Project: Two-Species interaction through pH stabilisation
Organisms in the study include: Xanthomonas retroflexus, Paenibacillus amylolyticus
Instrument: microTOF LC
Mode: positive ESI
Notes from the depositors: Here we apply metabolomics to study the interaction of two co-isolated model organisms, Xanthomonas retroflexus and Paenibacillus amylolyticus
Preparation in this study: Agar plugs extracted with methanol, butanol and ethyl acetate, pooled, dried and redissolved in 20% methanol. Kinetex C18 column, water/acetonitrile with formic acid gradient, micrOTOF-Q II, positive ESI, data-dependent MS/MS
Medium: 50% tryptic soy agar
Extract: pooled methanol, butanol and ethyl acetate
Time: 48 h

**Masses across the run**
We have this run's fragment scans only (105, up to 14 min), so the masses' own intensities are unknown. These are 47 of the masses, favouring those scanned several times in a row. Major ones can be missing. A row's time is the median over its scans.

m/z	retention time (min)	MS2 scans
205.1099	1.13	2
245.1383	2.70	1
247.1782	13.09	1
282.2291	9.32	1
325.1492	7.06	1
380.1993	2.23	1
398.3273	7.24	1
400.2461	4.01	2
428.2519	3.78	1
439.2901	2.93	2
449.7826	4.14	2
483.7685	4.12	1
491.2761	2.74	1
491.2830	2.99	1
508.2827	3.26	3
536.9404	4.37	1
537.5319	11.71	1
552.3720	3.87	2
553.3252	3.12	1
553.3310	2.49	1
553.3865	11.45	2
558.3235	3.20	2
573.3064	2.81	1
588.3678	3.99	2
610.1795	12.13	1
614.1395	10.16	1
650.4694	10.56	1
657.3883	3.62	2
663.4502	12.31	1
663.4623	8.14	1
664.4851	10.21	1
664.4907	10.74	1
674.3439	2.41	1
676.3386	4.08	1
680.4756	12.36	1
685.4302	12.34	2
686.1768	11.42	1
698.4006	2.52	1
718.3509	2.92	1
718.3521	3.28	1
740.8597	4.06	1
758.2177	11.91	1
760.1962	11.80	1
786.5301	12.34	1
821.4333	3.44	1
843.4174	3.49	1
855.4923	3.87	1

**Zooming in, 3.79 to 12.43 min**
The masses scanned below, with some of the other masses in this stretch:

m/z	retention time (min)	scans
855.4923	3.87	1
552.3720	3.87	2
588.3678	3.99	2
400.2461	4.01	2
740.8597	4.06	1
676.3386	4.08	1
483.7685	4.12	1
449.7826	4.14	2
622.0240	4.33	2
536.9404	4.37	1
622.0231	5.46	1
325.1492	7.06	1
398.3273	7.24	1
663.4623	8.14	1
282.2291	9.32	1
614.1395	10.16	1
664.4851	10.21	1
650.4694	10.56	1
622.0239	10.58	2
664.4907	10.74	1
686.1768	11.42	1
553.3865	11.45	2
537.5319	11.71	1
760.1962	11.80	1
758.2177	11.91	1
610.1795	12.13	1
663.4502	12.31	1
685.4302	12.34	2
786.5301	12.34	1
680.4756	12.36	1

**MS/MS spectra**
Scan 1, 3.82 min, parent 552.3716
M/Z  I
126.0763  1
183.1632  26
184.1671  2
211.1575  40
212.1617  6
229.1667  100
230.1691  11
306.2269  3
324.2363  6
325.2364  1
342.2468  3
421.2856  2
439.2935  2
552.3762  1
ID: Best ion formula, uncertain: C28H50N5O6+. This scan alone may not settle the call.
Peaks:
  211.1575 C10H19N4O+
  229.1667 C10H21N4O2+
  324.2363 C15H34NO6+
  552.3762 C28H50N5O6+ precursor
Chance of each structure for C28H49N5O6 [M+H]+:
  CCC(C)C(N)C(=O)N1CCCC1C(=O)NC(C(=O)N1CCCC1C(=O)NC(C(=O)O)C(C)CC)C(C)CC (in silico): 10%
  CC(C)CC(N)C(=O)N1CCCC1C(=O)NC(CC(C)C)C(=O)N1CCCC1C(=O)NC(CC(C)C)C(=O)O: 3%
  none of these: 87%

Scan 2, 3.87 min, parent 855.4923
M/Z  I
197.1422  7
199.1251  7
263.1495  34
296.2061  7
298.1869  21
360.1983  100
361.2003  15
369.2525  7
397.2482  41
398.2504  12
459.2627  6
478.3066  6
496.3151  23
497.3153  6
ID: Likely formula C43H66N8O10 ([M+H]+, ion C43H67N8O10+).
Chance of each structure for C43H66N8O10 [M+H]+:
  CC(C)C(NC(=O)C(NC(=O)C1CCCN1C(=O)C(N)C(C)O)C(C)C)C(=O)NC(C(=O)N1CCCC1C(=O)N1CCCC1C(=O)NC(Cc1ccccc1)C(=O)O)C(C)C: 16%
  none of these: 84%

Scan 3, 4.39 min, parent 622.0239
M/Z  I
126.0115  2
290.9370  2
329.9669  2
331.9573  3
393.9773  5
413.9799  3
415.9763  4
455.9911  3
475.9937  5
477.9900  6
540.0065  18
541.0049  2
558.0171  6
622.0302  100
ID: Likely inorganic or metal-containing ion. This scan alone may not settle the call.

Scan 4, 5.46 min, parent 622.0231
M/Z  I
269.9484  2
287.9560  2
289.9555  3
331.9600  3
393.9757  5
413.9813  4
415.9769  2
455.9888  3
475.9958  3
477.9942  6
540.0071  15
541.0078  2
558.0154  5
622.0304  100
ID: Likely inorganic or metal-containing ion. This scan alone may not settle the call.

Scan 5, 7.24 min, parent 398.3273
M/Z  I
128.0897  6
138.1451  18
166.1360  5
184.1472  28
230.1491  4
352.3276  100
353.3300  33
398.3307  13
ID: Best ion formula, uncertain: C23H44NO4+. This scan alone may not settle the call.

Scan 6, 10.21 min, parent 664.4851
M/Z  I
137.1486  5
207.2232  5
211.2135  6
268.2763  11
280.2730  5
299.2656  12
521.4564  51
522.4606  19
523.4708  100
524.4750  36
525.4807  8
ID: Likely the lipid PE 30:0 (C35H70NO8P, [M+H]+). This scan alone may not settle the call.

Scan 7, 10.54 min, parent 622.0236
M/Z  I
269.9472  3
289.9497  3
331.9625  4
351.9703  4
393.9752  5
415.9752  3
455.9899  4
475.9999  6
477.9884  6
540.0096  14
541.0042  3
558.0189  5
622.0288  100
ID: Likely inorganic or metal-containing ion. This scan alone may not settle the call.

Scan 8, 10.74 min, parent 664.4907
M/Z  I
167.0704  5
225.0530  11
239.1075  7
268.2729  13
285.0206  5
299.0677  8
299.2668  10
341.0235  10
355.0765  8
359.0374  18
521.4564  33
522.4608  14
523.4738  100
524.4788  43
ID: The ion is C35H71NO8P+. Likely class: Glycerophospholipids. This scan alone may not settle the call.
Peaks:
  167.0704 C9H11O3+
  225.0530 C7H14O6P+
  523.4738 C33H63O4+

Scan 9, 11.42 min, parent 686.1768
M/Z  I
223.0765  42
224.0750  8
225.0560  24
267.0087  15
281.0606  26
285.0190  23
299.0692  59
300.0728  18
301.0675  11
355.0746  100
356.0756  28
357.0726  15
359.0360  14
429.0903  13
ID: Likely siloxane background ion. This scan alone may not settle the call.

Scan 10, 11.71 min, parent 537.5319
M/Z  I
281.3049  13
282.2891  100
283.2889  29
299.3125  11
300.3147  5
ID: Best ion formula, uncertain: C34H69N2O2+.

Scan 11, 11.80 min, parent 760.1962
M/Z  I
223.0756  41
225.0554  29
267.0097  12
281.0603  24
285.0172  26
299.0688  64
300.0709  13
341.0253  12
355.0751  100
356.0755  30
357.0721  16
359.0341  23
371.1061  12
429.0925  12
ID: Likely siloxane background ion. This scan alone may not settle the call.

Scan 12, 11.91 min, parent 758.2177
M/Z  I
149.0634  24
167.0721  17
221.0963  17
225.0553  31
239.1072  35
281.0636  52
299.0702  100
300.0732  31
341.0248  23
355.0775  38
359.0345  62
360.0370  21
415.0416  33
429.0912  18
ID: Likely siloxane background ion. This scan alone may not settle the call.

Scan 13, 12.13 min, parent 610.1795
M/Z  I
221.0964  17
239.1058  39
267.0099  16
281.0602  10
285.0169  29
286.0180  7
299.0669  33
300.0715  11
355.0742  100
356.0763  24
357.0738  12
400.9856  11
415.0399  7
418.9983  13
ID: Likely siloxane background ion. This scan alone may not settle the call.

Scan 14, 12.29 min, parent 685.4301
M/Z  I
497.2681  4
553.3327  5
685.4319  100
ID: Best ion formula, uncertain: C42H63NaO4P+. Another ion of the same compound would help confirm this.

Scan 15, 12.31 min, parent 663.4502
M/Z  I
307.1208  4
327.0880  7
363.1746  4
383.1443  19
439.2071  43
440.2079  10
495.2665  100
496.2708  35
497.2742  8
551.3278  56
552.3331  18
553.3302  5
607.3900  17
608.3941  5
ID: [M+H]+ of C42H63O4P, probably Tris(2,4-di-tert-butylphenyl)phosphate, CC(C)(C)c1ccc(OP(=O)(Oc2ccc(C(C)(C)C)cc2C(C)(C)C)Oc2ccc(C(C)(C)C)cc2C(C)(C)C)c(C(C)(C)C)c1. Likely class: Organic phosphoric acids and derivatives.
Peaks:
  383.1443 C22H24O4P+
  439.2071 C26H32O4P+
  495.2665 C30H40O4P+
  551.3278 C34H48O4P+
  607.3900 C38H56O4P+ (loss of C4H8)
Chance of each structure for C42H63O4P [M+H]+:
  Tris(2,4-di-tert-butylphenyl)phosphate, CC(C)(C)c1ccc(OP(=O)(Oc2ccc(C(C)(C)C)cc2C(C)(C)C)Oc2ccc(C(C)(C)C)cc2C(C)(C)C)c(C(C)(C)C)c1: 84%
  none of these: 16%

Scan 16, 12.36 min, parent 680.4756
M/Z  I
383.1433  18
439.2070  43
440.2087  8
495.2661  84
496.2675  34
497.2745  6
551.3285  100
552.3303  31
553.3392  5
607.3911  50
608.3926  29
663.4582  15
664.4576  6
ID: Elutes with scan 15, and together they fit one molecule, C42H63O4P, as [M+H]+ there and [M+NH4]+ here. So this ion is probably C42H67NO4P+.
Peaks:
  383.1433 C22H24O4P+
  439.2070 C26H32O4P+
  495.2661 C30H40O4P+
  551.3285 C34H48O4P+
  607.3911 C38H56O4P+ (loss of C4H11N)
  608.3926 C37H55NO4P+ (loss of C5H12)
  663.4582 C42H64O4P+ (loss of NH3)
  664.4576 C41H63NO4P+ (loss of CH4)

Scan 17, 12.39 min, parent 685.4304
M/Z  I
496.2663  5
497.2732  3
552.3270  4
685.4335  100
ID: Elutes with scan 15, and together they fit one molecule, C42H63O4P, as [M+H]+ there and [M+Na]+ here. So this ion is probably C42H63NaO4P+.

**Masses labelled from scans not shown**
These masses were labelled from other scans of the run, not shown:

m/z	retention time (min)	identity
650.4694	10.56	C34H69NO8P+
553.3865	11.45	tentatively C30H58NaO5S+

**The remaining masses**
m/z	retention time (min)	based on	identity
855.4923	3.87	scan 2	probably C43H66N8O10 [M+H]+
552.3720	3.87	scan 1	tentatively C28H50N5O6+
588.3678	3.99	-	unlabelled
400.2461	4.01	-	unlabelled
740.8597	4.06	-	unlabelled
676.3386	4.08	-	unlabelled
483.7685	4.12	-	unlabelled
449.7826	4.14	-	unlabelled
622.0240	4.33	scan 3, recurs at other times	probably an inorganic or metal-containing ion (perhaps background, or a peak's tail)
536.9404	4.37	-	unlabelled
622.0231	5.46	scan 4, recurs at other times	probably an inorganic or metal-containing ion (perhaps background, or a peak's tail)
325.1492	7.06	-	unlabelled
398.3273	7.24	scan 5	tentatively C23H44NO4+
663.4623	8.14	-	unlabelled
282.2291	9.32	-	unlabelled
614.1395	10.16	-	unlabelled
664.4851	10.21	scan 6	likely PE 30:0, C35H70NO8P [M+H]+
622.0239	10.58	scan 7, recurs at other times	probably an inorganic or metal-containing ion (perhaps background, or a peak's tail)
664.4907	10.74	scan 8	probably C35H71NO8P+
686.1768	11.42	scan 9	probably a siloxane background ion
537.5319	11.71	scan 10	tentatively C34H69N2O2+
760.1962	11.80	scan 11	probably a siloxane background ion
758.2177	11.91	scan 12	probably a siloxane background ion
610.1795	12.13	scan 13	probably a siloxane background ion
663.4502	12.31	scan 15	likely Tris(2,4-di-tert-butylphenyl)phosphate, C42H63O4P [M+H]+, usually a lab contaminant
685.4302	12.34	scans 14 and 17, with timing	probably [M+Na]+ of the molecule that gives 663.4502 (likely Tris(2,4-di-tert-butylphenyl)phosphate), usually a lab contaminant
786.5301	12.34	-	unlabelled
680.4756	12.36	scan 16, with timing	probably [M+NH4]+ of the molecule that gives 663.4502 (likely Tris(2,4-di-tert-butylphenyl)phosphate), usually a lab contaminant

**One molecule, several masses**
- At 12.31 min, 3 masses probably come from one molecule, likely Tris(2,4-di-tert-butylphenyl)phosphate (C42H63O4P), usually a lab contaminant: 663.4502 [M+H]+, 685.4302 [M+Na]+ and 680.4756 [M+NH4]+.